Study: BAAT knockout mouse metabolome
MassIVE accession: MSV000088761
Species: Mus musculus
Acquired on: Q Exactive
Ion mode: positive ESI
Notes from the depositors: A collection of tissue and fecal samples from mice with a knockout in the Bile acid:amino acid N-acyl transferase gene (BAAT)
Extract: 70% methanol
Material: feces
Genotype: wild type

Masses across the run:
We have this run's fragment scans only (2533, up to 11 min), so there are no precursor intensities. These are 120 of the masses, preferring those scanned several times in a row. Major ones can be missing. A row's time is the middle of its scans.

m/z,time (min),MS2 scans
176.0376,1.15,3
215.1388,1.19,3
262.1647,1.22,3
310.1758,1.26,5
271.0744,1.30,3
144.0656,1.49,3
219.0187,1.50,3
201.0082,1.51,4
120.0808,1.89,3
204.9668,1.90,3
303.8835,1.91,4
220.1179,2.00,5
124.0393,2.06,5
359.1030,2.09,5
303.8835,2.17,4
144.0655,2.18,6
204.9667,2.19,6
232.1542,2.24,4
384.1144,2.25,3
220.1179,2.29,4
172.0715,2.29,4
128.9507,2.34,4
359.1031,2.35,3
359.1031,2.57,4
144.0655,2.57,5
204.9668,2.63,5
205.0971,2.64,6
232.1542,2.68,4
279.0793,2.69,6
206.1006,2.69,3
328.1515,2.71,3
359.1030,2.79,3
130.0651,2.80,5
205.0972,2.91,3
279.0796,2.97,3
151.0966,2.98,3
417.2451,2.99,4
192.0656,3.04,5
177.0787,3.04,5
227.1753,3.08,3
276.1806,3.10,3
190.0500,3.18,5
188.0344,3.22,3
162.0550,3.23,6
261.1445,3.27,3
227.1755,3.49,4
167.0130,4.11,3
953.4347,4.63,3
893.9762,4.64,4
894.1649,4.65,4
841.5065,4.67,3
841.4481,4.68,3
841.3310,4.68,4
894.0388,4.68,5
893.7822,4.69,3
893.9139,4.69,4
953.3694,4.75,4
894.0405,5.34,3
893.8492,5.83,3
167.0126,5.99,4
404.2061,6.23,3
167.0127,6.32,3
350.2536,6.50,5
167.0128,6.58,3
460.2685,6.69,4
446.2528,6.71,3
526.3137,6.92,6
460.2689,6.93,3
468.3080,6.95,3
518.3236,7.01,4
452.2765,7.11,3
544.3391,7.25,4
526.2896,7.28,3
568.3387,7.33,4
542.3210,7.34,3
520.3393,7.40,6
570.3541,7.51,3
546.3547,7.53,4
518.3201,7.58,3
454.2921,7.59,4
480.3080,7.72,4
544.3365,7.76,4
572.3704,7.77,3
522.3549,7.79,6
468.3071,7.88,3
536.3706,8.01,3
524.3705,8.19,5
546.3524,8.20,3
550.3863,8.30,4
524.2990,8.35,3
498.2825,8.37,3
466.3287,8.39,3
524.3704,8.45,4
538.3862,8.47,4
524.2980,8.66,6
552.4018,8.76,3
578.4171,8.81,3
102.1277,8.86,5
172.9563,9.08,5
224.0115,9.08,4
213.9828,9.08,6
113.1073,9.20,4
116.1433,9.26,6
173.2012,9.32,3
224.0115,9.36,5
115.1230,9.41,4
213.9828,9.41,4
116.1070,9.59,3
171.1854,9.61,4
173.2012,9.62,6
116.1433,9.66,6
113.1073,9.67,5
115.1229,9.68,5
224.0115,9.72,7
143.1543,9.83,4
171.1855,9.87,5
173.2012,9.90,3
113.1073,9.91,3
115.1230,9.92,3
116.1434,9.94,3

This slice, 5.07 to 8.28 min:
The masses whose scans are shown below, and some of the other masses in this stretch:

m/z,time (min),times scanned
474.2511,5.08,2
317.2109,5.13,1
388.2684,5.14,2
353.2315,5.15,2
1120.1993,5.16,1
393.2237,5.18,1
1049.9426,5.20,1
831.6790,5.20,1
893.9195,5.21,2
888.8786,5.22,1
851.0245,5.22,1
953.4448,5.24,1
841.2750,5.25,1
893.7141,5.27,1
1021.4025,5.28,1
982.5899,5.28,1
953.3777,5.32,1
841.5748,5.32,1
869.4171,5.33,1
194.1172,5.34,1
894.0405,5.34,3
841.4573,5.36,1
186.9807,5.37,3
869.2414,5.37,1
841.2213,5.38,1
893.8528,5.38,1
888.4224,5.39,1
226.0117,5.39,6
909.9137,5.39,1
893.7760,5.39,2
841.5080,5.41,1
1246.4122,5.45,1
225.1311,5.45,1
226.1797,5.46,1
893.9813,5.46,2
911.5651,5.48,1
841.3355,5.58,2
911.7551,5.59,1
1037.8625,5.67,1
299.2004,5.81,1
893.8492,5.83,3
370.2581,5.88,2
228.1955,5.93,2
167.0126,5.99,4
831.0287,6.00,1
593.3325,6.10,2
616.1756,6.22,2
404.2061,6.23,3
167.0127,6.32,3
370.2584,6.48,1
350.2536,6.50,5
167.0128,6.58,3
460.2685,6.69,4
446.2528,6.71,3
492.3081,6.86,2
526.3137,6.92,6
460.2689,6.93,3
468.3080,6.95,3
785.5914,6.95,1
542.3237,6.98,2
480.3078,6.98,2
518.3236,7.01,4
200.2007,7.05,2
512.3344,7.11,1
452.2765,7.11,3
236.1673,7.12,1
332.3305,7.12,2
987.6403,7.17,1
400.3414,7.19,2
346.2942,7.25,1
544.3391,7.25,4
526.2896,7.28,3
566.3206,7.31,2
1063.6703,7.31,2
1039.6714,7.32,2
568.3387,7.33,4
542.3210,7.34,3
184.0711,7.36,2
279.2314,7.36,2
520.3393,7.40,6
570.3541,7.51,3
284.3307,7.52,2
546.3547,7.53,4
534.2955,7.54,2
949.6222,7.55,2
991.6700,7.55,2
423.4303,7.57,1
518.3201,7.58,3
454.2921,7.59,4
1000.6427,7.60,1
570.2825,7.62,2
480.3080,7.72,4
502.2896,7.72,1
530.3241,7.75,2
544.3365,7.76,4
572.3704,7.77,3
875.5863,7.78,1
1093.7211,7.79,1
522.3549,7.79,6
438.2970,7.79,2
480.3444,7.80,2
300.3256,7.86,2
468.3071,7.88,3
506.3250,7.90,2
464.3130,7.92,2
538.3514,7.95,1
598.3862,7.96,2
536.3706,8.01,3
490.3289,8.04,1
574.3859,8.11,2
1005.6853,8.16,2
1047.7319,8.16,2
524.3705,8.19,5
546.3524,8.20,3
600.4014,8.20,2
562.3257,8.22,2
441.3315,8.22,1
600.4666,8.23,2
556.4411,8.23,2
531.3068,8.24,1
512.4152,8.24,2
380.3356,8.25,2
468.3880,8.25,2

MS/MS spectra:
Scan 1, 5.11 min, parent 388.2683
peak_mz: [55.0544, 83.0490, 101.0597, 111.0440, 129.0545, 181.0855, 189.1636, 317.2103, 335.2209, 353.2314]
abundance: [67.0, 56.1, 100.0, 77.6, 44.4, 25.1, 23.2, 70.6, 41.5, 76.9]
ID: [M+NH4]+ of C20H34O6; best candidate, uncertain: 6-keto-PGF1a, CCCCCC(O)C=CC1C(O)CC(O)C1CC(=O)CCCCC(=O)O. Likely class: Fatty Acyls.
Ranked candidates for C20H34O6 [M+NH4]+:
- 0.61 6-keto-PGF1a, CCCCCC(O)C=CC1C(O)CC(O)C1CC(=O)CCCCC(=O)O
- 0.05 CCCCCC(O)C=CC1C(O)CC2OC(C(O)CCCC(=O)O)CC21
- 0.04 CCCCCC=CCC(O)C=CC(O)C1CC(O)C(CCCC(=O)O)O1
- 0.30 something else
Peak assignments:
- 55.0544: C4H7+
- 83.0490: C5H7O+
- 101.0597: C5H9O2+
- 111.0440: C6H7O2+
- 129.0545: C6H9O3+
- 181.0855: C10H13O3+
- 189.1636: C14H21+
- 317.2103: C20H29O3+
- 335.2209: C20H31O4+ (2 H2O + NH3 lost)
- 353.2314: C20H33O5+ (H2O + NH3 lost)

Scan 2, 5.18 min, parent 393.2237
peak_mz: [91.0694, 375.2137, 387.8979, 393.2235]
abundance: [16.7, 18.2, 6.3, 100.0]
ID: Elutes with scan 1, and together they fit one molecule, C20H34O6, as [M+NH4]+ there and [M+Na]+ here. So this ion is probably C20H34NaO6+.

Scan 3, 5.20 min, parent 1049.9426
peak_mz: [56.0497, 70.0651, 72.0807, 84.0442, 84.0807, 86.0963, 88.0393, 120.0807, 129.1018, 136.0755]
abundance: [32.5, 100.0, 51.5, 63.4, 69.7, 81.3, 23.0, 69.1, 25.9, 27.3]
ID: Low-mass fragments fit 136.0755 C8H10NO+, 129.1018 C6H13N2O+, 120.0807 C8H10N+, 88.0393 C3H6NO2+, 86.0963 C5H12N+, 84.0807 C5H10N+, 84.0442 C4H6NO+, 72.0807 C4H10N+, 70.0651 C4H8N+, 56.0497 C3H6N+.

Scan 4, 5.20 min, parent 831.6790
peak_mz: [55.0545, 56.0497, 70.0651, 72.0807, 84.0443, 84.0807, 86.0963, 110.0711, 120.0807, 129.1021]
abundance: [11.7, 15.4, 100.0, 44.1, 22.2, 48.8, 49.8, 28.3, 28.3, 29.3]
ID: Low-mass fragments fit 129.1021 C6H13N2O+, 120.0807 C8H10N+, 110.0711 C5H8N3+, 86.0963 C5H12N+, 84.0807 C5H10N+, 84.0443 C4H6NO+, 72.0807 C4H10N+, 70.0651 C4H8N+, 56.0497 C3H6N+, 55.0545 C4H7+.

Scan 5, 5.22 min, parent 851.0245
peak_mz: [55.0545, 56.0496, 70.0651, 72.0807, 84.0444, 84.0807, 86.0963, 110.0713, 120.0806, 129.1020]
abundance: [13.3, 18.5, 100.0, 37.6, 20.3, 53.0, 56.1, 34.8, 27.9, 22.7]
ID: Low-mass fragments fit 129.1020 C6H13N2O+, 120.0806 C8H10N+, 110.0713 C5H8N3+, 86.0963 C5H12N+, 84.0807 C5H10N+, 84.0444 C4H6NO+, 72.0807 C4H10N+, 70.0651 C4H8N+, 56.0496 C3H6N+, 55.0545 C4H7+.

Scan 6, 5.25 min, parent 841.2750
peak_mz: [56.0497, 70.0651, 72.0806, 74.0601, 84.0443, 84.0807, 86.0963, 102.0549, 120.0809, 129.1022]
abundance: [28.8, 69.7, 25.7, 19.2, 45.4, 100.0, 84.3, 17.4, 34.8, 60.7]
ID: Low-mass fragments fit 129.1022 C6H13N2O+, 120.0809 C8H10N+, 102.0549 C4H8NO2+, 86.0963 C5H12N+, 84.0807 C5H10N+, 84.0443 C4H6NO+, 74.0601 C3H8NO+, 72.0806 C4H10N+, 70.0651 C4H8N+, 56.0497 C3H6N+.

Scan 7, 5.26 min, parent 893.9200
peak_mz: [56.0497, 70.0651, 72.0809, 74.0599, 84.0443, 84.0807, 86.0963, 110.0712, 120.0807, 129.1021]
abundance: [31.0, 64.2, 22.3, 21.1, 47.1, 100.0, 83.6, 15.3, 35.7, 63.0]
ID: Low-mass fragments fit 129.1021 C6H13N2O+, 120.0807 C8H10N+, 110.0712 C5H8N3+, 86.0963 C5H12N+, 84.0807 C5H10N+, 84.0443 C4H6NO+, 74.0599 C3H8NO+, 72.0809 C4H10N+, 70.0651 C4H8N+, 56.0497 C3H6N+.

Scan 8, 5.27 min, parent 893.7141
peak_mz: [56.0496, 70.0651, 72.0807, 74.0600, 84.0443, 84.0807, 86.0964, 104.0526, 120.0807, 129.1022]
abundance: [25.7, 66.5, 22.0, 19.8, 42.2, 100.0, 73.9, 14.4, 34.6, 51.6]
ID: Low-mass fragments fit 129.1022 C6H13N2O+, 120.0807 C8H10N+, 86.0964 C5H12N+, 84.0807 C5H10N+, 84.0443 C4H6NO+, 74.0600 C3H8NO+, 72.0807 C4H10N+, 70.0651 C4H8N+, 56.0496 C3H6N+.

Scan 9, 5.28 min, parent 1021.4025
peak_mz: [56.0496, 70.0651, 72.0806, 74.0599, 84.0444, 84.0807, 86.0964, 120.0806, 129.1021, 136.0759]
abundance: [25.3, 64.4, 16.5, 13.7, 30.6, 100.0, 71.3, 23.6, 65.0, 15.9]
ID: Low-mass fragments fit 136.0759 C8H10NO+, 129.1021 C6H13N2O+, 120.0806 C8H10N+, 86.0964 C5H12N+, 84.0807 C5H10N+, 84.0444 C4H6NO+, 74.0599 C3H8NO+, 72.0806 C4H10N+, 70.0651 C4H8N+, 56.0496 C3H6N+.

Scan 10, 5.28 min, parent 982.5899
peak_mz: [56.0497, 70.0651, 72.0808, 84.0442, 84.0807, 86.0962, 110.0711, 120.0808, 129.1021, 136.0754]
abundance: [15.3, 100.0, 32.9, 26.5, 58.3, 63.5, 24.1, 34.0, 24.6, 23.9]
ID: Best ion formula, uncertain: C45H80N11O13+. Another ion of the same compound would help confirm this.
Peak assignments:
- 56.0497: C3H6N+
- 70.0651: C4H8N+
- 72.0808: C4H10N+
- 84.0442: C4H6NO+
- 84.0807: C5H10N+
- 86.0962: C5H12N+
- 110.0711: C5H8N3+
- 120.0808: C8H10N+
- 129.1021: C6H13N2O+
- 136.0754: C8H10NO+

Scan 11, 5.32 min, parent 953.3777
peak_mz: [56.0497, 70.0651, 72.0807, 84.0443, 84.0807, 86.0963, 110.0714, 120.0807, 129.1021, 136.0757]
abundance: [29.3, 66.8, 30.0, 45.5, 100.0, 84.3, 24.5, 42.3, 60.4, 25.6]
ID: Low-mass fragments fit 136.0757 C8H10NO+, 129.1021 C6H13N2O+, 120.0807 C8H10N+, 110.0714 C5H8N3+, 86.0963 C5H12N+, 84.0807 C5H10N+, 84.0443 C4H6NO+, 72.0807 C4H10N+, 70.0651 C4H8N+, 56.0497 C3H6N+.

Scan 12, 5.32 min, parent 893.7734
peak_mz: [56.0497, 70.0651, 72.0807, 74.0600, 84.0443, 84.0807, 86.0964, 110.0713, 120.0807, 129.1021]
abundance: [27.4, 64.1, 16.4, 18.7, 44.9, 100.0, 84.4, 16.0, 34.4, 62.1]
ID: Low-mass fragments fit 129.1021 C6H13N2O+, 120.0807 C8H10N+, 110.0713 C5H8N3+, 86.0964 C5H12N+, 84.0807 C5H10N+, 84.0443 C4H6NO+, 74.0600 C3H8NO+, 72.0807 C4H10N+, 70.0651 C4H8N+, 56.0497 C3H6N+.

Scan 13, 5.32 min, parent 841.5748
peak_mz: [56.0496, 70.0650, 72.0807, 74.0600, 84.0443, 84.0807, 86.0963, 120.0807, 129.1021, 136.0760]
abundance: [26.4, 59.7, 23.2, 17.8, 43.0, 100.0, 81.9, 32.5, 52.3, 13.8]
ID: Low-mass fragments fit 136.0760 C8H10NO+, 129.1021 C6H13N2O+, 120.0807 C8H10N+, 86.0963 C5H12N+, 84.0807 C5H10N+, 84.0443 C4H6NO+, 74.0600 C3H8NO+, 72.0807 C4H10N+, 70.0650 C4H8N+, 56.0496 C3H6N+.

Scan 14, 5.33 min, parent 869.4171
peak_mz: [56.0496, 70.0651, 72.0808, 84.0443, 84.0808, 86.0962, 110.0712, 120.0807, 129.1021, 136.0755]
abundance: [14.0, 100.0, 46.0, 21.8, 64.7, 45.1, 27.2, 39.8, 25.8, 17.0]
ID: Low-mass fragments fit 136.0755 C8H10NO+, 129.1021 C6H13N2O+, 120.0807 C8H10N+, 110.0712 C5H8N3+, 86.0962 C5H12N+, 84.0808 C5H10N+, 84.0443 C4H6NO+, 72.0808 C4H10N+, 70.0651 C4H8N+, 56.0496 C3H6N+.

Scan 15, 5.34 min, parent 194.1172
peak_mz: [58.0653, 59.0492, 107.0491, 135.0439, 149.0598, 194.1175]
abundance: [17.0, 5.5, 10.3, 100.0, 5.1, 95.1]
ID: [M]+ of C11H16NO2; best candidate, uncertain: (4-carboxyphenyl)methyl-trimethylazanium, C[N+](C)(C)Cc1ccc(C(=O)O)cc1.
Ranked candidates for C11H16NO2 [M]+:
- 0.57 (4-carboxyphenyl)methyl-trimethylazanium, C[N+](C)(C)Cc1ccc(C(=O)O)cc1
- 0.06 (3-carboxyphenyl)methyl-trimethylazanium, C[N+](C)(C)Cc1cccc(C(=O)O)c1
- 0.37 something else
Peak assignments:
- 58.0653: C3H8N+ (C8H8O2 lost)
- 59.0492: C3H7O+ (C8H9NO lost)
- 107.0491: C7H7O+ (C4H9NO lost)
- 135.0439: C8H7O2+ (C3H9N lost)
- 149.0598: C9H9O2+ (C2H7N lost)
- 194.1175: precursor

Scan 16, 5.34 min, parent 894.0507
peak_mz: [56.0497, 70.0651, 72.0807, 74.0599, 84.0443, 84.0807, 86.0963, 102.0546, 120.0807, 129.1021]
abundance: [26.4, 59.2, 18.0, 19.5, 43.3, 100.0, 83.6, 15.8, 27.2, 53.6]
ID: Low-mass fragments fit 129.1021 C6H13N2O+, 120.0807 C8H10N+, 102.0546 C4H8NO2+, 86.0963 C5H12N+, 84.0807 C5H10N+, 84.0443 C4H6NO+, 74.0599 C3H8NO+, 72.0807 C4H10N+, 70.0651 C4H8N+, 56.0497 C3H6N+.

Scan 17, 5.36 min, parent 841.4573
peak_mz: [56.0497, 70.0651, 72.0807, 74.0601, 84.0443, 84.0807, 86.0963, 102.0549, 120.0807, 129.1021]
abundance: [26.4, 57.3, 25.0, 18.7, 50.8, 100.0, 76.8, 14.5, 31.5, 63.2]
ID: Low-mass fragments fit 129.1021 C6H13N2O+, 120.0807 C8H10N+, 102.0549 C4H8NO2+, 86.0963 C5H12N+, 84.0807 C5H10N+, 84.0443 C4H6NO+, 74.0601 C3H8NO+, 72.0807 C4H10N+, 70.0651 C4H8N+, 56.0497 C3H6N+.

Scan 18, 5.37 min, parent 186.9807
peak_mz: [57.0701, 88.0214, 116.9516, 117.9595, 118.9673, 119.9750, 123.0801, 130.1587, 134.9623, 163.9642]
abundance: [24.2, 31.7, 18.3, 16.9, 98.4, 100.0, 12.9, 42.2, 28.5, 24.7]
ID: Likely inorganic or metal-containing ion.

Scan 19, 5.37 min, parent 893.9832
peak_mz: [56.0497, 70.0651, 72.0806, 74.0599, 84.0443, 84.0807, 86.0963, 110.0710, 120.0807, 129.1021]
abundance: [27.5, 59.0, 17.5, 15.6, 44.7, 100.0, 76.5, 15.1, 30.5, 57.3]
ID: Low-mass fragments fit 129.1021 C6H13N2O+, 120.0807 C8H10N+, 110.0710 C5H8N3+, 86.0963 C5H12N+, 84.0807 C5H10N+, 84.0443 C4H6NO+, 74.0599 C3H8NO+, 72.0806 C4H10N+, 70.0651 C4H8N+, 56.0497 C3H6N+.

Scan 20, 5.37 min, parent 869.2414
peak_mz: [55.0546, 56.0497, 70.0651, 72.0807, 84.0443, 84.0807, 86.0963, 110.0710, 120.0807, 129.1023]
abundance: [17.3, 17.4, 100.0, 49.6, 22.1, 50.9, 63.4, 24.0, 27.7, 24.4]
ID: Low-mass fragments fit 129.1023 C6H13N2O+, 120.0807 C8H10N+, 110.0710 C5H8N3+, 86.0963 C5H12N+, 84.0807 C5H10N+, 84.0443 C4H6NO+, 72.0807 C4H10N+, 70.0651 C4H8N+, 56.0497 C3H6N+, 55.0546 C4H7+.

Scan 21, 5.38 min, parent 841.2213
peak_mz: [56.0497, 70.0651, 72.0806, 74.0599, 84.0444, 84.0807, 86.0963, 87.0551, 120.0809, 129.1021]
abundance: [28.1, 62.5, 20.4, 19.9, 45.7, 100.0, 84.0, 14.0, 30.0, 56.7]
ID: Low-mass fragments fit 129.1021 C6H13N2O+, 120.0809 C8H10N+, 87.0551 C3H7N2O+, 86.0963 C5H12N+, 84.0807 C5H10N+, 84.0444 C4H6NO+, 74.0599 C3H8NO+, 72.0806 C4H10N+, 70.0651 C4H8N+, 56.0497 C3H6N+.

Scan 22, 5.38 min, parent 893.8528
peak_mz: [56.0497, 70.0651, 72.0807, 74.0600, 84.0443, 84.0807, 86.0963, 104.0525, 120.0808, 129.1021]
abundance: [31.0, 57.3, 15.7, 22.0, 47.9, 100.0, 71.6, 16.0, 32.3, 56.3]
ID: Low-mass fragments fit 129.1021 C6H13N2O+, 120.0808 C8H10N+, 86.0963 C5H12N+, 84.0807 C5H10N+, 84.0443 C4H6NO+, 74.0600 C3H8NO+, 72.0807 C4H10N+, 70.0651 C4H8N+, 56.0497 C3H6N+.

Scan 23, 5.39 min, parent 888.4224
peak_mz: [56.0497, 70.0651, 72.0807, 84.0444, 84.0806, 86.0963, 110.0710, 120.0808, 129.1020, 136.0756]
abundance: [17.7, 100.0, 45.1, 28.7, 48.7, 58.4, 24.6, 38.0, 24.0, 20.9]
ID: Low-mass fragments fit 136.0756 C8H10NO+, 129.1020 C6H13N2O+, 120.0808 C8H10N+, 110.0710 C5H8N3+, 86.0963 C5H12N+, 84.0806 C5H10N+, 84.0444 C4H6NO+, 72.0807 C4H10N+, 70.0651 C4H8N+, 56.0497 C3H6N+.

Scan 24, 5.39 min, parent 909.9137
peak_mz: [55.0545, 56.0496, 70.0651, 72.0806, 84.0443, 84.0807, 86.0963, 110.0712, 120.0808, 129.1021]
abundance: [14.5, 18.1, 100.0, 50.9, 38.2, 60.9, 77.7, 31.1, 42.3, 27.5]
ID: Low-mass fragments fit 129.1021 C6H13N2O+, 120.0808 C8H10N+, 110.0712 C5H8N3+, 86.0963 C5H12N+, 84.0807 C5H10N+, 84.0443 C4H6NO+, 72.0806 C4H10N+, 70.0651 C4H8N+, 56.0496 C3H6N+, 55.0545 C4H7+.

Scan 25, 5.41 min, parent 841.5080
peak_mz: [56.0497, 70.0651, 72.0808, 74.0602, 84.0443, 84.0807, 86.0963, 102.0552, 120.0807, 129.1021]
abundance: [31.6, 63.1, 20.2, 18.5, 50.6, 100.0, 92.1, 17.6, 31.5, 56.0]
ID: Low-mass fragments fit 129.1021 C6H13N2O+, 120.0807 C8H10N+, 102.0552 C4H8NO2+, 86.0963 C5H12N+, 84.0807 C5H10N+, 84.0443 C4H6NO+, 74.0602 C3H8NO+, 72.0808 C4H10N+, 70.0651 C4H8N+, 56.0497 C3H6N+.

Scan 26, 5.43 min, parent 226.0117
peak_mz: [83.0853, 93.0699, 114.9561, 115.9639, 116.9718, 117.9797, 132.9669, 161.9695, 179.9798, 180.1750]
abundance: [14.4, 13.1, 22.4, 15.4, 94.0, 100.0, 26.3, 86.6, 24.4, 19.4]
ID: Likely inorganic or metal-containing ion.

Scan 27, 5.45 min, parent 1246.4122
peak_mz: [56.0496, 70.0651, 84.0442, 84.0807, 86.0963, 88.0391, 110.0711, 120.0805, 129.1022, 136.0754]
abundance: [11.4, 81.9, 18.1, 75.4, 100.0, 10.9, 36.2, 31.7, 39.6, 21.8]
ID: Low-mass fragments fit 136.0754 C8H10NO+, 129.1022 C6H13N2O+, 120.0805 C8H10N+, 110.0711 C5H8N3+, 88.0391 C3H6NO2+, 86.0963 C5H12N+, 84.0807 C5H10N+, 84.0442 C4H6NO+, 70.0651 C4H8N+, 56.0496 C3H6N+.

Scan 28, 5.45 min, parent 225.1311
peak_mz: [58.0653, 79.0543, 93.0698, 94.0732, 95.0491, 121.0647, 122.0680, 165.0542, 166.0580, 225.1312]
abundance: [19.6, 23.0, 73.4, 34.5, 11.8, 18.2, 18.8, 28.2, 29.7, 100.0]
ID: Precursor loses C3H9N to 166.0580. Low-mass fragments fit 121.0647 C8H9O+, 95.0491 C6H7O+, 93.0698 C7H9+, 79.0543 C6H7+, 58.0653 C3H8N+.

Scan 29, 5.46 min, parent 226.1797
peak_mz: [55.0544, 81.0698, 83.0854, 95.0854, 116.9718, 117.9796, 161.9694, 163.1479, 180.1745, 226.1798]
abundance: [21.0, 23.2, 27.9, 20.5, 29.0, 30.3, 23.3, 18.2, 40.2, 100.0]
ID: Best ion formula, uncertain: C13H24NO2+.
Ranked candidates for C13H25NO3 [M+H-H2O]+:
- 0.11 13-amino-13-oxotridecanoic acid, NC(=O)CCCCCCCCCCCC(=O)O (in silico)
- 0.89 something else
Peak assignments:
- 55.0544: C4H7+ (C9H17NO2 lost)
- 81.0698: C6H9+ (C7H15NO2 lost)
- 83.0854: C6H11+ (C7H13NO2 lost)
- 95.0854: C7H11+ (C6H13NO2 lost)
- 163.1479: C12H19+ (CH5NO2 lost)
- 180.1745: C12H22N+ (CH2O2 lost)
- 226.1798: precursor

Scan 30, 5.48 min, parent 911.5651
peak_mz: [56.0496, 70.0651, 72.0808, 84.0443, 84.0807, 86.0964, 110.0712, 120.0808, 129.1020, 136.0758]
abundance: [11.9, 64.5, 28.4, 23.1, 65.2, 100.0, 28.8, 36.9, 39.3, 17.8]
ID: Low-mass fragments fit 136.0758 C8H10NO+, 129.1020 C6H13N2O+, 120.0808 C8H10N+, 110.0712 C5H8N3+, 86.0964 C5H12N+, 84.0807 C5H10N+, 84.0443 C4H6NO+, 72.0808 C4H10N+, 70.0651 C4H8N+, 56.0496 C3H6N+.

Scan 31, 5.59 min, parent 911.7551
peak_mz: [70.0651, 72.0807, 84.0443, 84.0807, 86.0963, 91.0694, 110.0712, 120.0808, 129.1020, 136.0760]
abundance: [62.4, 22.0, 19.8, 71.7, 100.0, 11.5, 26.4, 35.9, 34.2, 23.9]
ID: Low-mass fragments fit 136.0760 C8H10NO+, 129.1020 C6H13N2O+, 120.0808 C8H10N+, 110.0712 C5H8N3+, 86.0963 C5H12N+, 84.0807 C5H10N+, 84.0443 C4H6NO+, 72.0807 C4H10N+, 70.0651 C4H8N+.

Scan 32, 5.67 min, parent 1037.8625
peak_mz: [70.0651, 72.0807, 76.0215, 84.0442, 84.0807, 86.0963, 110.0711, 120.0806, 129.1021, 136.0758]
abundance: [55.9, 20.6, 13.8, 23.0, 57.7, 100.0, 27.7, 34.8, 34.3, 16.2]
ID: Low-mass fragments fit 136.0758 C8H10NO+, 129.1021 C6H13N2O+, 120.0806 C8H10N+, 110.0711 C5H8N3+, 86.0963 C5H12N+, 84.0807 C5H10N+, 84.0442 C4H6NO+, 72.0807 C4H10N+, 70.0651 C4H8N+.

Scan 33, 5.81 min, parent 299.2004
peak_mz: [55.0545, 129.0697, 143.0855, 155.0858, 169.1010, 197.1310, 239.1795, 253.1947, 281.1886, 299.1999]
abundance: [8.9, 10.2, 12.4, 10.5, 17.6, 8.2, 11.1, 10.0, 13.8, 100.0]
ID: [M+H-H2O]+ of C20H28O3, probably 15-deoxy-PGJ2, CCCCCC=CC=C1C(=O)C=CC1CC=CCCCC(=O)O.
Ranked candidates for C20H28O3 [M+H-H2O]+:
- 0.70 15-deoxy-PGJ2, CCCCCC=CC=C1C(=O)C=CC1CC=CCCCC(=O)O
- 0.06 15-deoxy-Delta(12,14)-prostaglandin A2, CCCCCC=CC=C1C=CC(=O)C1CC=CCCCC(=O)O
- 0.04 CCCCCCC=CC1C=CC(=O)C1CC=CC1CCC(=O)O1
- 0.20 something else
Peak assignments:
- 55.0545: C4H7+
- 129.0697: C10H9+ (C10H18O2 lost)
- 143.0855: C11H11+ (C9H16O2 lost)
- 155.0858: C12H11+ (C8H16O2 lost)
- 169.1010: C13H13+ (C7H14O2 lost)
- 239.1795: C18H23+ (C2H4O2 lost)
- 253.1947: C19H25+ (CH2O2 lost)
- 299.1999: precursor

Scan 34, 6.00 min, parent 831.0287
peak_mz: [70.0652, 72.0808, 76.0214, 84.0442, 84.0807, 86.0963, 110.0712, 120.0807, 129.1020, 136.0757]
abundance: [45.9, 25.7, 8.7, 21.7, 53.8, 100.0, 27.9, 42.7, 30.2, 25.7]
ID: Low-mass fragments fit 136.0757 C8H10NO+, 129.1020 C6H13N2O+, 120.0807 C8H10N+, 110.0712 C5H8N3+, 86.0963 C5H12N+, 84.0807 C5H10N+, 84.0442 C4H6NO+, 72.0808 C4H10N+, 70.0652 C4H8N+.

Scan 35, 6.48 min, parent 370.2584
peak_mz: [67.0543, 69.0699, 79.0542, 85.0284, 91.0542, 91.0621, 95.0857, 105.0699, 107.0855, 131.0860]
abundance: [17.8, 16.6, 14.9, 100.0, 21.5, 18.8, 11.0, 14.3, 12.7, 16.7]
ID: Tentatively the lipid CAR 13:2;O (C20H35NO5, [M+H]+).
Peak assignments:
- 67.0543: C5H7+
- 69.0699: C5H9+
- 79.0542: C6H7+
- 85.0284: C4H5O2+
- 91.0542: C7H7+
- 95.0857: C7H11+
- 105.0699: C8H9+
- 107.0855: C8H11+
- 131.0860: C10H11+

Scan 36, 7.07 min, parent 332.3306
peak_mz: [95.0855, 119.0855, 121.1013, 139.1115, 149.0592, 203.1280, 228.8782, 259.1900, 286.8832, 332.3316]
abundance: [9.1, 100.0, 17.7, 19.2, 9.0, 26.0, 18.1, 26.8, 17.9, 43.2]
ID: Tentatively dodecyl-[(4-ethylphenyl)methyl]-dimethylazanium, CCCCCCCCCCCC[N+](C)(C)Cc1ccc(CC)cc1 or a related isomer (C23H42N, [M]+). Likely class: Benzene and substituted derivatives. A better scan would help confirm this.
Peak assignments:
- 95.0855: C7H11+
- 119.0855: C9H11+
- 121.1013: C9H13+
- 332.3316: precursor

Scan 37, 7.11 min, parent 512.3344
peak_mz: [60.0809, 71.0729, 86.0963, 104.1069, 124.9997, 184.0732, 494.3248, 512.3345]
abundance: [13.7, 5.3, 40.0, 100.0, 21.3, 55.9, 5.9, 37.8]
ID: Tentatively the lipid LPC 16:0;O (C24H50NO8P, [M+H]+).
Peak assignments:
- 60.0809: C3H10N+
- 86.0963: C5H12N+
- 104.1069: C5H14NO+
- 124.9997: C2H6O4P+
- 184.0732: C5H15NO4P+
- 494.3248: C24H49NO7P+ (H2O lost)
- 512.3345: precursor

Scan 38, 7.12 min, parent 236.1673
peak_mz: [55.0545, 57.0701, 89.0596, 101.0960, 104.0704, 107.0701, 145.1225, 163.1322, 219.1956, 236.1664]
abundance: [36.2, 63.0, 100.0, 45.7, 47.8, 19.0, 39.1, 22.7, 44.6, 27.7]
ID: Tentative formulas, best first: C11H26NO2S+ 0.49. Low-mass fragments fit 145.1225 C8H17O2+, 104.0704 C4H10NO2+, 101.0960 C6H13O+, 89.0596 C4H9O2+, 57.0701 C4H9+.

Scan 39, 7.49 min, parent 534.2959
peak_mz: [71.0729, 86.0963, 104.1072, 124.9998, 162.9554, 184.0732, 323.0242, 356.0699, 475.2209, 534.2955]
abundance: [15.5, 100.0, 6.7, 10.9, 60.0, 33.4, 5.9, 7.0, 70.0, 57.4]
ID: Ion C24H50KNO7P+, likely [M+K]+ of C24H50NO7P; structure open. Likely class: Glycerophospholipids.
Peak assignments:
- 86.0963: C5H12N+
- 104.1072: C5H14NO+
- 162.9554: C2H5KO4P+
- 475.2209: C21H41KO7P+ (C3H9N lost)
- 534.2955: precursor

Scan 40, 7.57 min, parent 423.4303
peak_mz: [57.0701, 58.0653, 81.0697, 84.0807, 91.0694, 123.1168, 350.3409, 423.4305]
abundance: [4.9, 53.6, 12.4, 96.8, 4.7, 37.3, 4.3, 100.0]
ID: [M+H]+ of C27H54N2O; probably N-(2,2,6,6-tetramethylpiperidin-4-yl)octadecanamide, CCCCCCCCCCCCCCCCCC(=O)NC1CC(C)(C)NC(C)(C)C1 or a near isomer.
Peak assignments:
- 57.0701: C4H9+
- 58.0653: C3H8N+
- 81.0697: C6H9+
- 84.0807: C5H10N+
- 123.1168: C9H15+
- 350.3409: C23H44NO+ (C4H11N lost)
- 423.4305: precursor

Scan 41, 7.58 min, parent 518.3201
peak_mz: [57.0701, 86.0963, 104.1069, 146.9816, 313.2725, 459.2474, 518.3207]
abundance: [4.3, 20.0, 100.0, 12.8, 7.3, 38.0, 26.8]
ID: Appears at about the same time as scan 39, and together they fit one molecule, C24H50NO7P, as [M+K]+ there and [M+Na]+ here. C24H50NO7P, seen as [M+Na]+: LPC 16:0. Compound class: lysophosphatidylcholine.
Peak assignments:
- 57.0701: C4H9+
- 86.0963: C5H12N+
- 104.1069: C5H14NO+
- 146.9816: C2H5NaO4P+
- 313.2725: C19H37O3+
- 459.2474: C21H41NaO7P+ (C3H9N lost)
- 518.3207: precursor

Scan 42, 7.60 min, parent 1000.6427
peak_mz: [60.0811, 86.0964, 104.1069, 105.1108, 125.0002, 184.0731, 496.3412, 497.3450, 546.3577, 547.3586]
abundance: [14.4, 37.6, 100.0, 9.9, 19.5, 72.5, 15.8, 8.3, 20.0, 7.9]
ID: Low-mass fragments fit 104.1069 C5H14NO+, 86.0964 C5H12N+, 60.0811 C3H10N+.

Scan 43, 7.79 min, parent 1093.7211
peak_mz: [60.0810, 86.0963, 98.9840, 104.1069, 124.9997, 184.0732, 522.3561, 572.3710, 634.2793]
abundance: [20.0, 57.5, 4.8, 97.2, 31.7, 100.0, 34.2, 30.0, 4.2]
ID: Low-mass fragments fit 104.1069 C5H14NO+, 86.0963 C5H12N+, 60.0810 C3H10N+.

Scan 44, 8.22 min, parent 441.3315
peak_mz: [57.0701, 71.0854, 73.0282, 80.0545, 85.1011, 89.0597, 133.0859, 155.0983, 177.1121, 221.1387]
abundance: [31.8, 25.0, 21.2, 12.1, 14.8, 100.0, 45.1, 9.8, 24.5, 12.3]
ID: Best ion formula, uncertain: C24H45N2O5+. Another ion of the same compound would help confirm this.
Peak assignments:
- 57.0701: C4H9+
- 71.0854: C5H11+
- 73.0282: C3H5O2+
- 85.1011: C6H13+

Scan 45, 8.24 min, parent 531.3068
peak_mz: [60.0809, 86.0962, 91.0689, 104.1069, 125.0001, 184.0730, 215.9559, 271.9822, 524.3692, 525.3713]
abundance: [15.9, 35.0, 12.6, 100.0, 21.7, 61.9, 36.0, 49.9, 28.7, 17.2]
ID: Low-mass fragments fit 104.1069 C5H14NO+, 86.0962 C5H12N+, 60.0809 C3H10N+.

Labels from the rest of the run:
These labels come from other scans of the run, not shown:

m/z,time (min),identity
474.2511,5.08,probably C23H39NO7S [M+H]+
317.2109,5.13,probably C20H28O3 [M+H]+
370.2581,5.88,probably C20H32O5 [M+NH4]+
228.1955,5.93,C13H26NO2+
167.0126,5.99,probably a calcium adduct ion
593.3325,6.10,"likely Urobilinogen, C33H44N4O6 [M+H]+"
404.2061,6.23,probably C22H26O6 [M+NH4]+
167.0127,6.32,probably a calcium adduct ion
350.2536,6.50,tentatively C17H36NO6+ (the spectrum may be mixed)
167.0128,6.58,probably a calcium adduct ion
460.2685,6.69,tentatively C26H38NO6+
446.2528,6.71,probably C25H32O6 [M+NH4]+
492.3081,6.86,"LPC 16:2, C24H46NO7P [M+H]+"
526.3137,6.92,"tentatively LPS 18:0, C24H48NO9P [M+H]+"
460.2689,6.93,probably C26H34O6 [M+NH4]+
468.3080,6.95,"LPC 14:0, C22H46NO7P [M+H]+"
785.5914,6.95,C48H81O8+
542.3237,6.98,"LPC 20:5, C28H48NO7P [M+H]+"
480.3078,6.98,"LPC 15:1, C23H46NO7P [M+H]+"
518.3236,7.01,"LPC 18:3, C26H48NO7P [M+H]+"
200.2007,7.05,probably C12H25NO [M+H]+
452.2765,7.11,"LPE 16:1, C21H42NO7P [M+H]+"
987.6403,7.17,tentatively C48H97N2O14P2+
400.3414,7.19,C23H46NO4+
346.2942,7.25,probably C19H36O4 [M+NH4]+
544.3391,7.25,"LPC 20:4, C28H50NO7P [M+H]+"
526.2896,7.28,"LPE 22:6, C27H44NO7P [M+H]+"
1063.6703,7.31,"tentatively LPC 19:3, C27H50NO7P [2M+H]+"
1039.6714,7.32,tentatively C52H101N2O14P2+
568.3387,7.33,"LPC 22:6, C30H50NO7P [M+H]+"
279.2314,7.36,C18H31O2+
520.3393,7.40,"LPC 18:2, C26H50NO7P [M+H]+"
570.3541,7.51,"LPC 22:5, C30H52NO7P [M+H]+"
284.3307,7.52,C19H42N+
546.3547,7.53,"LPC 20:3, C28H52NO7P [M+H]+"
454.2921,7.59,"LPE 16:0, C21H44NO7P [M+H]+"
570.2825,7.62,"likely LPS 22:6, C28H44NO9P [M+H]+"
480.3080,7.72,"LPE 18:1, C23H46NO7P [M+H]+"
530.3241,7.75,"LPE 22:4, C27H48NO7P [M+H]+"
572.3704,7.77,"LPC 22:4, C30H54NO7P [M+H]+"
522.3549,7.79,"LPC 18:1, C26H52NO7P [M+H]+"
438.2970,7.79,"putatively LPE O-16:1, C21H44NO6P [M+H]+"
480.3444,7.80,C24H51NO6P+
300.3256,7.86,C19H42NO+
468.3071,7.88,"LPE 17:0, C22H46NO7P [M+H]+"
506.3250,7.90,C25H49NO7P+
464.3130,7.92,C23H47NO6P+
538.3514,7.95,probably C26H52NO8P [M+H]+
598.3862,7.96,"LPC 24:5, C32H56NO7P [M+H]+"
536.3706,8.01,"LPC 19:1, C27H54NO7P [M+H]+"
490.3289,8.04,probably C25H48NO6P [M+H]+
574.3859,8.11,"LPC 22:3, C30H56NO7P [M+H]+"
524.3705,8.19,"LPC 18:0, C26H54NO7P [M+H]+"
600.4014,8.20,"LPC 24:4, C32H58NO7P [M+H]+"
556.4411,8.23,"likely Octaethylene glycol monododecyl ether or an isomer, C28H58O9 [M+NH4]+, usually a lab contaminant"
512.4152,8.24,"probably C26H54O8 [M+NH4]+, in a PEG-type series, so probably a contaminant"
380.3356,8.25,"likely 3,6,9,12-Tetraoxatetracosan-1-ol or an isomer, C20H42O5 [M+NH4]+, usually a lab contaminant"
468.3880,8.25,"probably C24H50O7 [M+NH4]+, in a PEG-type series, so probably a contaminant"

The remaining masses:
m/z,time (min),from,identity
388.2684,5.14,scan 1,"tentatively 6-keto-PGF1a, C20H34O6 [M+NH4]+"
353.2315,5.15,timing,probably [M+H-H2O]+ of the molecule that gives 388.2684 (tentatively 6-keto-PGF1a)
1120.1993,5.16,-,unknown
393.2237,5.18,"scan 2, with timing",probably [M+Na]+ of the molecule that gives 388.2684 (tentatively 6-keto-PGF1a)
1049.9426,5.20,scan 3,unknown
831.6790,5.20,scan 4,unknown
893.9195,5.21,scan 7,unknown
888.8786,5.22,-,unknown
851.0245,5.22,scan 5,unknown
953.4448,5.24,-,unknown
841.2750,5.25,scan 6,unknown
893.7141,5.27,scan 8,unknown
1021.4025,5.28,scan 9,unknown
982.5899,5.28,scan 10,tentatively C45H80N11O13+
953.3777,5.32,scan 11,unknown
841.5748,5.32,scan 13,unknown
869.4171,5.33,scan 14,unknown
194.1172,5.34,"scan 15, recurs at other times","tentatively (4-carboxyphenyl)methyl-trimethylazanium, C11H16NO2 [M]+, usually a lab contaminant (perhaps background, or a peak's tail)"
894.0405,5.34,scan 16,unknown
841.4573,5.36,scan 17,unknown
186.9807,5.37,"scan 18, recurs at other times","probably an inorganic or metal-containing ion (perhaps background, or a peak's tail)"
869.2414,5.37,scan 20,unknown
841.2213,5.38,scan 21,unknown
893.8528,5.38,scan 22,unknown
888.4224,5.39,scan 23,unknown
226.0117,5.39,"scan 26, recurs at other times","probably an inorganic or metal-containing ion (perhaps background, or a peak's tail)"
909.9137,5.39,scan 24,unknown
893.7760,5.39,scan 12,unknown
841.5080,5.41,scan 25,unknown
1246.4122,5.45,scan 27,unknown
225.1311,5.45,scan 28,unknown
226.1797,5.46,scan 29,tentatively C13H24NO2+
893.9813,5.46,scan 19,unknown
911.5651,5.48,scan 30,unknown
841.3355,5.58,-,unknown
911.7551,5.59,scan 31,unknown
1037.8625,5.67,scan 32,unknown
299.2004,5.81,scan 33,"likely 15-deoxy-PGJ2, C20H28O3 [M+H-H2O]+"
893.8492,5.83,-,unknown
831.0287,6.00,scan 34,unknown
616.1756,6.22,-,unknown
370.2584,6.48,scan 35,"tentatively CAR 13:2;O, C20H35NO5 [M+H]+"
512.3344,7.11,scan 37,"tentatively LPC 16:0;O, C24H50NO8P [M+H]+"
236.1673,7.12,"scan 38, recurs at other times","unknown (perhaps background, or a peak's tail)"
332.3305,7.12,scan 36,"tentatively dodecyl-[(4-ethylphenyl)methyl]-dimethylazanium or an isomer, C23H42N [M]+, usually a lab contaminant"
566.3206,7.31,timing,probably [M+Na]+ of the molecule that gives 544.3391 (LPC 20:4)
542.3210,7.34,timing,probably [M+Na]+ of the molecule that gives 520.3393 (LPC 18:2)
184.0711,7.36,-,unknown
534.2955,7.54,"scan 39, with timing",probably [M+K]+ of the molecule that gives 518.3201 (putatively LPC 16:0)
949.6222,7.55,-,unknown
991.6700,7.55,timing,probably [2M+H]+ of the molecule that gives 518.3201 (putatively LPC 16:0)
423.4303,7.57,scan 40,"likely N-(2,2,6,6-tetramethylpiperidin-4-yl)octadecanamide or an isomer, C27H54N2O [M+H]+, usually a lab contaminant"
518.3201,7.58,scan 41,"putatively LPC 16:0, C24H50NO7P [M+Na]+"
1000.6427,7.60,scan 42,unknown
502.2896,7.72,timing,probably [M+Na]+ of the molecule that gives 480.3080 (LPE 18:1)
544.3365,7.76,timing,probably [M+Na]+ of the molecule that gives 522.3549 (LPC 18:1)
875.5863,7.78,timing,probably [2M+H]+ of the molecule that gives 438.2970 (putatively LPE O-16:1)
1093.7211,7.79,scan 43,unknown
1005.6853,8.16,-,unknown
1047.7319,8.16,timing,probably [2M+H]+ of the molecule that gives 524.3705 (LPC 18:0)
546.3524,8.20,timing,probably [M+Na]+ of the molecule that gives 524.3705 (LPC 18:0)
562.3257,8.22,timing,probably [M+K]+ of the molecule that gives 524.3705 (LPC 18:0)
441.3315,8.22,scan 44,tentatively C24H45N2O5+
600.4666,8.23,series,"probably a PEG-type polymer or detergent, in a series with steps of C2H4O"
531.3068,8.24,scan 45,unknown

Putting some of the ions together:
- At 5.14 min, 3 masses probably come from one molecule, tentatively 6-keto-PGF1a (C20H34O6): 388.2684 [M+NH4]+, 393.2237 [M+Na]+ and 353.2315 [M+H-H2O]+.
- At 7.25 min, 2 masses probably come from one molecule, LPC 20:4 (C28H50NO7P): 544.3391 [M+H]+ and 566.3206 [M+Na]+.
- At 7.40 min, 2 masses probably come from one molecule, LPC 18:2 (C26H50NO7P): 520.3393 [M+H]+ and 542.3210 [M+Na]+.
- At 7.58 min, 3 masses probably come from one molecule, putatively LPC 16:0 (C24H50NO7P): 518.3201 [M+Na]+, 534.2955 [M+K]+ and 991.6700 [2M+H]+.
- At 7.72 min, 2 masses probably come from one molecule, LPE 18:1 (C23H46NO7P): 480.3080 [M+H]+ and 502.2896 [M+Na]+.
- At 7.79 min, 2 masses probably come from one molecule, LPC 18:1 (C26H52NO7P): 522.3549 [M+H]+ and 544.3365 [M+Na]+.
- At 7.79 min, 2 masses probably come from one molecule, putatively LPE O-16:1 (C21H44NO6P): 438.2970 [M+H]+ and 875.5863 [2M+H]+.
- At 8.19 min, 4 masses probably come from one molecule, LPC 18:0 (C26H54NO7P): 524.3705 [M+H]+, 546.3524 [M+Na]+, 562.3257 [M+K]+ and 1047.7319 [2M+H]+.